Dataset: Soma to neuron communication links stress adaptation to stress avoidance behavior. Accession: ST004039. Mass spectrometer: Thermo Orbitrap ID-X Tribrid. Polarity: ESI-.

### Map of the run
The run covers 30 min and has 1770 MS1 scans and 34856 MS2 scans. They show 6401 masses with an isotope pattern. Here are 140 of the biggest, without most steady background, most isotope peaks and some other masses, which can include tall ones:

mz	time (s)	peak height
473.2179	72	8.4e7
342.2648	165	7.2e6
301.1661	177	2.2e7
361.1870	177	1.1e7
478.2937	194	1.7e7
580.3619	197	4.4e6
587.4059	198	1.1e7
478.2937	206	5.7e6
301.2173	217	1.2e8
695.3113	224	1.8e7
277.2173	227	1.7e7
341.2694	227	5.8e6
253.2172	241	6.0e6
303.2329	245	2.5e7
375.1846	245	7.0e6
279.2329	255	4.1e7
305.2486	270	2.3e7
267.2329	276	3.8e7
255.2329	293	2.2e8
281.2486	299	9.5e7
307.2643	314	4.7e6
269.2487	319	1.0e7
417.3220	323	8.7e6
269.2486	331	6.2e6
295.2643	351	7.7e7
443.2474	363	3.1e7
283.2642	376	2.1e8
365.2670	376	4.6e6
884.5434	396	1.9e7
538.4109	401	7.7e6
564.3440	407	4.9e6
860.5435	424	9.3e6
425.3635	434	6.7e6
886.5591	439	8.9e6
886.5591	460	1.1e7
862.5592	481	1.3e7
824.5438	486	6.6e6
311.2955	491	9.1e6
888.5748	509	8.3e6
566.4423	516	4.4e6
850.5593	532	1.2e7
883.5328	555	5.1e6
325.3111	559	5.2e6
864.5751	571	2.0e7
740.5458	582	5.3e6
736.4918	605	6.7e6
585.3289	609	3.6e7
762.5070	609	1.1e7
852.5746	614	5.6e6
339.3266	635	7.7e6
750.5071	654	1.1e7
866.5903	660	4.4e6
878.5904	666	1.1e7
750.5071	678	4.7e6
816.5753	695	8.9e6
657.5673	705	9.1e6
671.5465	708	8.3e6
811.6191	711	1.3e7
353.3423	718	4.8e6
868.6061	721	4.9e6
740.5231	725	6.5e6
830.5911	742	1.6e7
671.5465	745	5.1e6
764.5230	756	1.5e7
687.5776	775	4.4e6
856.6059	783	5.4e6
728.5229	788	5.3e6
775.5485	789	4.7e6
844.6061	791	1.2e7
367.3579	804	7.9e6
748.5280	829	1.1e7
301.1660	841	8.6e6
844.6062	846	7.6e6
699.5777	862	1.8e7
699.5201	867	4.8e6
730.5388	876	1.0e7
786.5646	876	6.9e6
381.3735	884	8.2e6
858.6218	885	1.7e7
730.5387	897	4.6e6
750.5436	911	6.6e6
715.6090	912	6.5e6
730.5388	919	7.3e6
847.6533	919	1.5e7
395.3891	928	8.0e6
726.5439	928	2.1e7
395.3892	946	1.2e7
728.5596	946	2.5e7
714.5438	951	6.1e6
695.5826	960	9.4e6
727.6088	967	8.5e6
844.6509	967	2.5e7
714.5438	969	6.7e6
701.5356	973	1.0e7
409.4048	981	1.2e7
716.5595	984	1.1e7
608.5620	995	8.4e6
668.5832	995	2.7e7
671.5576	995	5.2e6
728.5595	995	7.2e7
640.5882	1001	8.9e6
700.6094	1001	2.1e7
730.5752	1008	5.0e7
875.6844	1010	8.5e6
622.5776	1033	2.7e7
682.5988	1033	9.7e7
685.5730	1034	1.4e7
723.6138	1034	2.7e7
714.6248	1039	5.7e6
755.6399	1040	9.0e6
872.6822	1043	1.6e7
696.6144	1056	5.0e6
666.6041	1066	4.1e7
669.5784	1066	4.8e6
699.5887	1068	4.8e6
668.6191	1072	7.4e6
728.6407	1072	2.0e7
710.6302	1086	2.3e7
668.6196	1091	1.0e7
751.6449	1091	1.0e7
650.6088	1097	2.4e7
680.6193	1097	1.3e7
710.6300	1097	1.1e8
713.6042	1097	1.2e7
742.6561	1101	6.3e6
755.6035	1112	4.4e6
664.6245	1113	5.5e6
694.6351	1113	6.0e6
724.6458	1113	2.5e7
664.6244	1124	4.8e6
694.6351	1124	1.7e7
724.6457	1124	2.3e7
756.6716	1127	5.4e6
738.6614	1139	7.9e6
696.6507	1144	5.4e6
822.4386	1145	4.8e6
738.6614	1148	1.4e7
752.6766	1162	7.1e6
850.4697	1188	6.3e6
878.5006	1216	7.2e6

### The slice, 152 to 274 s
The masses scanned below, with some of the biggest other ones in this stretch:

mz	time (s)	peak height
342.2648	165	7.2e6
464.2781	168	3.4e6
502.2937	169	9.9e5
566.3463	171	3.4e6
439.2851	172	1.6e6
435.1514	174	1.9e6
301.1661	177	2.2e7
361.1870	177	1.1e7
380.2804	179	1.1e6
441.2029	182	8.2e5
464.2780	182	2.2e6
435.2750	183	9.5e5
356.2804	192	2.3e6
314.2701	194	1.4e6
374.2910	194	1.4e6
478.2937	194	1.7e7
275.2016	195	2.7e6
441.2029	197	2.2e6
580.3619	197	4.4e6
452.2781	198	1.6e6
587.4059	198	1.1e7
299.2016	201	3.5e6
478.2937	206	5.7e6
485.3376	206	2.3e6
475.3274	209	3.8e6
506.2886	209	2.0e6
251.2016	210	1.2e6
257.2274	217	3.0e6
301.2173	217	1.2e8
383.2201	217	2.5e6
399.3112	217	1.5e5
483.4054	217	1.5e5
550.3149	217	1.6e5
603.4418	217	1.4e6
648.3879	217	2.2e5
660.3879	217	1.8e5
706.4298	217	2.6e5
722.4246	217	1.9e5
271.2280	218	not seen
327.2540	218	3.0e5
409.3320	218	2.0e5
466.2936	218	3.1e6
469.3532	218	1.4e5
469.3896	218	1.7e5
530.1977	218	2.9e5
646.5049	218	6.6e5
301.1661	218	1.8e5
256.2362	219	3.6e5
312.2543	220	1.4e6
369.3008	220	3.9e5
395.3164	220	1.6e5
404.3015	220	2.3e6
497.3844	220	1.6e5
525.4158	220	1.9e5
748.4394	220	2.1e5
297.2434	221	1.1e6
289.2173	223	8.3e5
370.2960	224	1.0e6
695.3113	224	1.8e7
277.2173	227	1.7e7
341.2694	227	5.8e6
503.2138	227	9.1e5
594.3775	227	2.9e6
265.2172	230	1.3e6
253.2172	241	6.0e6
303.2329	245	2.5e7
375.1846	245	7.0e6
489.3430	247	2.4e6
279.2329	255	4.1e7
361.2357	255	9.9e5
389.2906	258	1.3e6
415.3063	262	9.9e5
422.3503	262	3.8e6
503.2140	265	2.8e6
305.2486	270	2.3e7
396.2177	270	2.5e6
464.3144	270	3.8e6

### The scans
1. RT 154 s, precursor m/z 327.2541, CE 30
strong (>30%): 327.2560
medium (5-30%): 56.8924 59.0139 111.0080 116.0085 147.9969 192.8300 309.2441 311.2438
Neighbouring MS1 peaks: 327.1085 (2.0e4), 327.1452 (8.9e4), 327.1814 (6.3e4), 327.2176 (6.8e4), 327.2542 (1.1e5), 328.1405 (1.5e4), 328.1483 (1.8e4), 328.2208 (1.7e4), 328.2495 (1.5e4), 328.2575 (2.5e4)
Tentative composition C19H35O4-. The spectrum may be mixed.

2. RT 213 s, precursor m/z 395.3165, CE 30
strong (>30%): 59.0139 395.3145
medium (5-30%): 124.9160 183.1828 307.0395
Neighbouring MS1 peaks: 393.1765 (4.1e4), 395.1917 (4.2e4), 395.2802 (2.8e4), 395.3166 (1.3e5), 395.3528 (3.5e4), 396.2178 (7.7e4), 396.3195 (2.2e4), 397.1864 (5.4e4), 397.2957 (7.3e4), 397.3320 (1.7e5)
Tentative composition C24H43O4-.

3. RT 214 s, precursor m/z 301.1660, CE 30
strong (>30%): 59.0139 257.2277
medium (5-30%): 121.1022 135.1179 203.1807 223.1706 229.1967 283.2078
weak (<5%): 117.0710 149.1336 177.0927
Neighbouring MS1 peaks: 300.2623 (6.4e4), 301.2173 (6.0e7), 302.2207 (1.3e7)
The ion is C15H25O6-. A better scan would help confirm this. The spectrum may be mixed.

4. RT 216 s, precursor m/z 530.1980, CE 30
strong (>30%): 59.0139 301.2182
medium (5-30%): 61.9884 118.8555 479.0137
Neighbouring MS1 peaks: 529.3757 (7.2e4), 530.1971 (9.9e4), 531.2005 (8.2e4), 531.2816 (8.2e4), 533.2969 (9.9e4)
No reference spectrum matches. No confident formula.

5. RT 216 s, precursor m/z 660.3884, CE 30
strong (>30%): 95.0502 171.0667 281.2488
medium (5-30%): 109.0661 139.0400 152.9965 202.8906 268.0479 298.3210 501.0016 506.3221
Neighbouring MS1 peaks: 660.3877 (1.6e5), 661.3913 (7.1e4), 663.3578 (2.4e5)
Tentative composition C33H59NO10P-.
Peak formulas, by exact mass: 95.0502: C6H7O-; 109.0661: C7H9O-; 139.0400: C7H7O3-; 152.9965: C3H6O5P-; 171.0667: C8H11O4-; 281.2488: C18H33O2-

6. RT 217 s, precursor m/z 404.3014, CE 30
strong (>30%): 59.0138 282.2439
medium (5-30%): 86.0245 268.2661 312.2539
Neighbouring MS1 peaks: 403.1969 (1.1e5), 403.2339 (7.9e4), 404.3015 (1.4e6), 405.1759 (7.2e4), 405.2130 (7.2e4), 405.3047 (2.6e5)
The ion is C21H42NO6-. Another ion of the same compound would help confirm this. Estimated probability 0.98.
Peak formulas, by exact mass: 59.0138: C2H3O2-; 86.0245: C3H4NO2-; 282.2439: C17H32NO2-; 312.2539: C18H34NO3- loss of C3H8O3

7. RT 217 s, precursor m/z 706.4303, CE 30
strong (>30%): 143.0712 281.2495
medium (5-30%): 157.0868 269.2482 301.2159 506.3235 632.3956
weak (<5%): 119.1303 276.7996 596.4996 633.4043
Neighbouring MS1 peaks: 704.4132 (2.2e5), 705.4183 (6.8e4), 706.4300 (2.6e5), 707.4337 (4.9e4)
Tentative composition C35H65NO11P-.
Peak formulas, by exact mass: 143.0712: C7H11O3-; 157.0868: C8H13O3-; 269.2482: C17H33O2-; 281.2495: C18H33O2-

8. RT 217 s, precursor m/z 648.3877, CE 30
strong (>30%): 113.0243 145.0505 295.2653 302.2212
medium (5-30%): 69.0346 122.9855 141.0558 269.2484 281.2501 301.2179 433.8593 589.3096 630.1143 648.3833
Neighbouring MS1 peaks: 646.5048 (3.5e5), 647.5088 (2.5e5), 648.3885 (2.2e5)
A weak lead: PC 24:2;O2, C32H60NO10P, [M-H]-. Estimated probability 0.97.
Peak formulas, by exact mass: 69.0346: C4H5O-; 113.0243: C5H5O3-; 122.9855: C2H4O4P-; 141.0558: C7H9O3-; 145.0505: C6H9O4-; 269.2484: C17H33O2-; 295.2653: C19H35O2-; 301.2179: C20H29O2-; 648.3833: C32H59NO10P- (precursor)

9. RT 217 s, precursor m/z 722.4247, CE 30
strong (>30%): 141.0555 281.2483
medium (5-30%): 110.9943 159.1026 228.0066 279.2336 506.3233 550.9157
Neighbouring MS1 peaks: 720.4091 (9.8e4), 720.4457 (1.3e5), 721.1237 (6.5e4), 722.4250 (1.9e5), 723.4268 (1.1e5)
Tentative composition C35H65NO12P-. Another ion of the same compound would help confirm this. Estimated probability 0.65.
Peak formulas, by exact mass: 141.0555: C7H9O3-; 159.1026: C8H15O3-; 228.0066: C8H7NO5P-; 279.2336: C18H31O2-; 281.2483: C18H33O2-

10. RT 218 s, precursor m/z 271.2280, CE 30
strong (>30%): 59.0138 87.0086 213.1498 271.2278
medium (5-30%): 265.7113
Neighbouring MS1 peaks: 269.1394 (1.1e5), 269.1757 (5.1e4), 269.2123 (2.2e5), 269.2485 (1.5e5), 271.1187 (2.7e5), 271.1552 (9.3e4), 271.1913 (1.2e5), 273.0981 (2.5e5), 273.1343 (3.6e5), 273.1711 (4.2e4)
The ion is C16H31O3-. A better scan would help confirm this. Estimated probability 0.92.
Peak formulas, by exact mass: 59.0138: C2H3O2-; 87.0086: C3H3O3-; 213.1498: C12H21O3- loss of C4H10; 271.2278: C16H31O3- (precursor)

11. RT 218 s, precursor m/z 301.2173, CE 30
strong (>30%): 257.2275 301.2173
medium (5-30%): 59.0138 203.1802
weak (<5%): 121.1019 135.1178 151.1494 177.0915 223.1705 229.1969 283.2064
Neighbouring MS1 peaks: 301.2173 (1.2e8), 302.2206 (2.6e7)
Tentative: FA 20:5 (C20H30O2, [M-H]-). Class: fatty acid.
Peak formulas, by exact mass: 59.0138: C2H3O2-; 135.1178: C10H15-; 203.1802: C15H23- loss of C5H6O2; 257.2275: C19H29- loss of CO2; 301.2173: C20H29O2- (precursor)

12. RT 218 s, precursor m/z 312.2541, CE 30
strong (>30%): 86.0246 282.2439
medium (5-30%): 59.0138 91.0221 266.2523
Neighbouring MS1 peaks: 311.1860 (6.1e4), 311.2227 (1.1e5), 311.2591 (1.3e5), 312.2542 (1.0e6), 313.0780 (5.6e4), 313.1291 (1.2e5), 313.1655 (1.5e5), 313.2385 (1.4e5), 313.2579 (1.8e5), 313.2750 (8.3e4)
Comes out with scan 6, which has this ion among its fragments, so it may be a piece formed before the scan. Without that clue: The ion is C18H34NO3-. Estimated probability 0.90.
Peak formulas, by exact mass: 59.0138: C2H3O2-; 86.0246: C3H4NO2-; 282.2439: C17H32NO2- loss of CH2O

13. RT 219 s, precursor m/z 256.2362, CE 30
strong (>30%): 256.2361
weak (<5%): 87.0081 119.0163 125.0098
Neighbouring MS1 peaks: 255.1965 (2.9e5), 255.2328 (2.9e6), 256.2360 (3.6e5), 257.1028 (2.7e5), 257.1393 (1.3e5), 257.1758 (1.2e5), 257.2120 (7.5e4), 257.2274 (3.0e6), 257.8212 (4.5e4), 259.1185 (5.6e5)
Tentative composition C16H31O2-. The selected precursor is its M+1 isotope peak.

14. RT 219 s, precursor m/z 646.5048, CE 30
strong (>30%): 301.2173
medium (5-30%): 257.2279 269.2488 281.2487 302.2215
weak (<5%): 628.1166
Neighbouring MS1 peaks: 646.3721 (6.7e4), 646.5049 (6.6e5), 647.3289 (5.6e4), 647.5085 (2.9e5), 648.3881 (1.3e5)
The ion is best explained as C39H68NO6-.
Peak formulas, by exact mass: 257.2279: C19H29-; 269.2488: C17H33O2-; 281.2487: C18H33O2-; 301.2173: C20H29O2-

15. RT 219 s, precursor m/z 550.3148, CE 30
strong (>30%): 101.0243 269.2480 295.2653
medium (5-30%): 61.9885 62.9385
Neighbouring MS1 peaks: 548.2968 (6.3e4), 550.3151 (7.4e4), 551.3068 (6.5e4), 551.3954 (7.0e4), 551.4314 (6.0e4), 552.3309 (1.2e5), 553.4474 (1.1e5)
The ion is C26H49NO9P-. Estimated probability 0.93. Likely class: Glycerophospholipids. Another ion of the same compound would help confirm this.
Peak formulas, by exact mass: 101.0243: C4H5O3-; 269.2480: C17H33O2-

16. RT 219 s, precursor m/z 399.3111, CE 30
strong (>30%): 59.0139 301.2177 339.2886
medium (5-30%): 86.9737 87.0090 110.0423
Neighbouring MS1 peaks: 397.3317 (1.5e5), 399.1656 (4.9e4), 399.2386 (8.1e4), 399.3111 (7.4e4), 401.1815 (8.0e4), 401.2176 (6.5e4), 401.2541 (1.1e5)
Tentative composition C23H43O5-. Estimated probability 0.81. The spectrum may be mixed.
Peak formulas, by exact mass: 59.0139: C2H3O2-; 87.0090: C3H3O3-; 301.2177: C20H29O2-

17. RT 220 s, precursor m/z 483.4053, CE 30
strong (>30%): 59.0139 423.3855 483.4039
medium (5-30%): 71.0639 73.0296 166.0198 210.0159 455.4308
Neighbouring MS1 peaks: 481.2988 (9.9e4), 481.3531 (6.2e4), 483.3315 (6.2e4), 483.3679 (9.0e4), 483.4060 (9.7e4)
Tentative composition C29H55O5-. Estimated probability 0.65. The spectrum may be mixed.
Peak formulas, by exact mass: 59.0139: C2H3O2-; 73.0296: C3H5O2-; 423.3855: C27H51O3- loss of C2H4O2; 483.4039: C29H55O5- (precursor)

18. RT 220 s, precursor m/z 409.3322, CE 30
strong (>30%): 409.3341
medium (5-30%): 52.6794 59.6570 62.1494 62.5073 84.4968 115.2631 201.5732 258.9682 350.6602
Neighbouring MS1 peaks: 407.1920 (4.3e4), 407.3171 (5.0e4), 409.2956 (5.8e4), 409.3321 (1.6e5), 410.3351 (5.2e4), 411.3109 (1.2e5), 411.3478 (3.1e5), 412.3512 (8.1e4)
Tentative composition C25H45O4-. A better scan would help confirm this.

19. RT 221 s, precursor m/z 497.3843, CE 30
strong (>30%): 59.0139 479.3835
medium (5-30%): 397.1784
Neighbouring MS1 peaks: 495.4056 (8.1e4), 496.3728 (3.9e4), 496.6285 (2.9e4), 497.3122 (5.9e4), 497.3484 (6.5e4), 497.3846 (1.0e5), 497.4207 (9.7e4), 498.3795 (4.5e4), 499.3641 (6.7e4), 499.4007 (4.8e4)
Tentative composition C29H53O6-. Another ion of the same compound would help confirm this. Estimated probability 0.87. The spectrum may be mixed.
Peak formulas, by exact mass: 59.0139: C2H3O2-

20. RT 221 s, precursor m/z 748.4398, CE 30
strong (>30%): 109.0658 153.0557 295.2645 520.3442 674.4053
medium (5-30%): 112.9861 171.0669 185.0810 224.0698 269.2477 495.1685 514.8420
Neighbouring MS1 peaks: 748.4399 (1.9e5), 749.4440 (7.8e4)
Tentative composition C37H67NO12P-. Estimated probability 0.62.
Peak formulas, by exact mass: 109.0658: C7H9O-; 153.0557: C8H9O3-; 171.0669: C8H11O4-; 185.0810: C9H13O4-; 224.0698: C7H15NO5P-; 269.2477: C17H33O2-; 295.2645: C19H35O2-; 674.4053: C34H61NO10P- loss of C3H6O2

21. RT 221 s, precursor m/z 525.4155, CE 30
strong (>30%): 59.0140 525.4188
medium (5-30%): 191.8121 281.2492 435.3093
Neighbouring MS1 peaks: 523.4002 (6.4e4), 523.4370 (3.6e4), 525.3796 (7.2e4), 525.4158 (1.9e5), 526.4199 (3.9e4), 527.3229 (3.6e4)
Tentative composition C31H57O6-. Estimated probability 0.85.
Peak formulas, by exact mass: 59.0140: C2H3O2-; 281.2492: C18H33O2-; 525.4188: C31H57O6- (precursor)

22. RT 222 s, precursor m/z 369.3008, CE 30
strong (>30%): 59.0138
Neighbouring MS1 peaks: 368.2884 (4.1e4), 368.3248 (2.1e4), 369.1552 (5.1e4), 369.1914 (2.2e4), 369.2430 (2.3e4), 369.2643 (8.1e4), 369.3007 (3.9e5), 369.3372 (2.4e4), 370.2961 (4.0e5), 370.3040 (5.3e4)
The ion is C22H41O4-. A better scan would help confirm this. Estimated probability 0.97.
Peak formulas, by exact mass: 59.0138: C2H3O2-

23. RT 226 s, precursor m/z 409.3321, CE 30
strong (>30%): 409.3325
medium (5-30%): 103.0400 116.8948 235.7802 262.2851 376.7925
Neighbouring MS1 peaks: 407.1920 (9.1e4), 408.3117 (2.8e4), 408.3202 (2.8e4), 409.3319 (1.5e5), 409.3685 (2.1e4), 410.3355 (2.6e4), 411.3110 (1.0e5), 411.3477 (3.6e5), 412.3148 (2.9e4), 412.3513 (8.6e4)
Tentative composition C25H45O4-. A better scan would help confirm this.

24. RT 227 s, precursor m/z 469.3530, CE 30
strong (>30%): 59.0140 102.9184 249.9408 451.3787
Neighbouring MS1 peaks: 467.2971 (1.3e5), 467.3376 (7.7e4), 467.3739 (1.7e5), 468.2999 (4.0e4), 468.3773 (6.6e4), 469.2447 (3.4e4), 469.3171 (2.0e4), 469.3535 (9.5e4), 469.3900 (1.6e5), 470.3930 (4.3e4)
Tentative composition C27H49O6-. The spectrum may be mixed.

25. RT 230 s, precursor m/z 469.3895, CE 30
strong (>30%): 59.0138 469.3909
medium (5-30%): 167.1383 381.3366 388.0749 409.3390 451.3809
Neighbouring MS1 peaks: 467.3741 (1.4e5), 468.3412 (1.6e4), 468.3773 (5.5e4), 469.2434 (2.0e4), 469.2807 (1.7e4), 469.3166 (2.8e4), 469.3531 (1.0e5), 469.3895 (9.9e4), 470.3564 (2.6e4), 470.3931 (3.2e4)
Tentative composition C28H53O5-. The spectrum may be mixed.

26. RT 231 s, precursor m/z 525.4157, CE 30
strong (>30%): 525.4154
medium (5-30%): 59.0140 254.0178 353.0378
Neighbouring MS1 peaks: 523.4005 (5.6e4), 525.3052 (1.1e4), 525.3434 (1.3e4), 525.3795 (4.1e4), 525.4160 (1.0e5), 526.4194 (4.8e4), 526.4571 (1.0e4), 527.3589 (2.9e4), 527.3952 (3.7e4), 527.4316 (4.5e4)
Tentative composition C31H57O6-. A better scan would help confirm this.

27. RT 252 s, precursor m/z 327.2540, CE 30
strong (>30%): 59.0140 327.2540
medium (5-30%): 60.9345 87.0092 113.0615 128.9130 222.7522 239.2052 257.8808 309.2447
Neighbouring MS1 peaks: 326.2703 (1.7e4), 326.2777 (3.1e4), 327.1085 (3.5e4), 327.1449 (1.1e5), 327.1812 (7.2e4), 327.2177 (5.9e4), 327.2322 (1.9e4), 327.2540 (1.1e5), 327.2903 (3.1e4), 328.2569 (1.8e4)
Tentative composition C19H35O4-. Estimated probability 0.89. The spectrum may be mixed.
Peak formulas, by exact mass: 59.0140: C2H3O2-; 87.0092: C3H3O3-; 113.0615: C6H9O2-; 327.2540: C19H35O4- (precursor)

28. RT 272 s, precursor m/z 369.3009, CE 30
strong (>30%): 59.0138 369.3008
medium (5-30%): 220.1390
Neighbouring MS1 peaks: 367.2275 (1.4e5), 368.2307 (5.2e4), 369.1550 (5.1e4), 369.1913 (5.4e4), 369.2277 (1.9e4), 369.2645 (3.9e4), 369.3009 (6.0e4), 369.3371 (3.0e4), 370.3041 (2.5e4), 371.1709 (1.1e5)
The ion is C22H41O4-. A better scan would help confirm this. Estimated probability 0.91. The spectrum may be mixed.
Peak formulas, by exact mass: 59.0138: C2H3O2-; 369.3008: C22H41O4- (precursor)

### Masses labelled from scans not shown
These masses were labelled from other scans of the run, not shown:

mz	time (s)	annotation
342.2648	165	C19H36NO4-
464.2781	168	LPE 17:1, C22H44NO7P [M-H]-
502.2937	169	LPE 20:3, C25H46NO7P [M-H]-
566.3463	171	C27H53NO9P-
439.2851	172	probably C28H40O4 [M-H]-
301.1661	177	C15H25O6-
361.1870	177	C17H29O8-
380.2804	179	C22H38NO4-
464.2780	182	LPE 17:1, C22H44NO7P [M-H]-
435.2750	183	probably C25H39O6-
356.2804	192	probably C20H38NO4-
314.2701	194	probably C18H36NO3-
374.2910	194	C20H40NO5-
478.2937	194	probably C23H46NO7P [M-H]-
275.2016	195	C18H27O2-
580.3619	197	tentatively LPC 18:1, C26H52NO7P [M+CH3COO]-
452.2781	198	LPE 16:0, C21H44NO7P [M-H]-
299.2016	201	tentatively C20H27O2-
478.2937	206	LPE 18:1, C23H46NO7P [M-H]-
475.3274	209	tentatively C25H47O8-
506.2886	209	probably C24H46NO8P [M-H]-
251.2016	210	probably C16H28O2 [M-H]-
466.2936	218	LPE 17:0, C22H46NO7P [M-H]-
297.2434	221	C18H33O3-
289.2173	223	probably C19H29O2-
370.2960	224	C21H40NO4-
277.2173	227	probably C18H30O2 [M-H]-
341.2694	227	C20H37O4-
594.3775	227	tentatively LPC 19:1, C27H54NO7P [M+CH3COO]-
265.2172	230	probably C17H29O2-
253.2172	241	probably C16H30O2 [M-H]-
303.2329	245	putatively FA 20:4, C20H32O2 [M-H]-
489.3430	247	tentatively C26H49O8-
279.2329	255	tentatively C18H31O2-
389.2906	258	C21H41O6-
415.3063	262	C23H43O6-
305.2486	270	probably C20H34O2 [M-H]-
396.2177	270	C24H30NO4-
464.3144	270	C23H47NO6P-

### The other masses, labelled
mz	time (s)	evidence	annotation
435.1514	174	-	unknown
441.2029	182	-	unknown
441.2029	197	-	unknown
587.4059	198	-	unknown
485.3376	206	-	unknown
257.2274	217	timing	probably an in-source fragment of the molecule that gives 301.2173 (tentatively FA 20:5 or an isomer)
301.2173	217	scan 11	tentatively FA 20:5 or an isomer, C20H30O2 [M-H]-
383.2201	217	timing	probably [M-H+CH3COONa]- of the molecule that gives 301.2173 (tentatively FA 20:5 or an isomer)
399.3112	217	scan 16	tentatively C23H43O5- (the spectrum may be mixed)
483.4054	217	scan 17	tentatively C29H55O5- (the spectrum may be mixed)
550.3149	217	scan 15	probably C26H49NO9P-
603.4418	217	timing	probably [2M-H]- of the molecule that gives 301.2173 (tentatively FA 20:5 or an isomer)
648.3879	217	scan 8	tentatively PC 24:2;O2, C32H60NO10P [M-H]-
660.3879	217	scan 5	tentatively C33H59NO10P-
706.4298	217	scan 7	tentatively C35H65NO11P-
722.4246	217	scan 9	tentatively C35H65NO12P-
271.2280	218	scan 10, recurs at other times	probably C16H31O3- (not in the survey scan, so doubtful) (perhaps background, or a peak's tail)
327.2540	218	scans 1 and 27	tentatively C19H35O4- (the spectrum may be mixed)
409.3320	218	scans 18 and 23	tentatively C25H45O4-
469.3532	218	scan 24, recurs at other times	tentatively C27H49O6- (the spectrum may be mixed) (perhaps background, or a peak's tail)
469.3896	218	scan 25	tentatively C28H53O5- (the spectrum may be mixed)
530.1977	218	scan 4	unknown
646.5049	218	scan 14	C39H68NO6-
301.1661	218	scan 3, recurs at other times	probably C15H25O6- (the spectrum may be mixed) (perhaps background, or a peak's tail)
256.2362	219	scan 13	perhaps an isotope peak of C16H31O2-
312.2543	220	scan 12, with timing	C18H34NO3-, probably an in-source fragment of the molecule that gives 404.3015 (C21H42NO6-)
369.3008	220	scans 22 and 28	probably C22H41O4-
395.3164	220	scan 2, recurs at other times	tentatively C24H43O4- (perhaps background, or a peak's tail)
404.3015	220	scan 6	probably C21H42NO6-
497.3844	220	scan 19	tentatively C29H53O6- (the spectrum may be mixed)
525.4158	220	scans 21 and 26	tentatively C31H57O6-
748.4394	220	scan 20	tentatively C37H67NO12P-
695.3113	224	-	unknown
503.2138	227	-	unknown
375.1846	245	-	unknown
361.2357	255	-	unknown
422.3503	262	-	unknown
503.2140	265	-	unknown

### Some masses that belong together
- At 217 s, 4 masses probably come from one molecule, tentatively FA 20:5 or an isomer (C20H30O2): 301.2173 [M-H]-, 383.2201 [M-H+CH3COONa]-, 603.4418 [2M-H]- and 257.2274 fragment.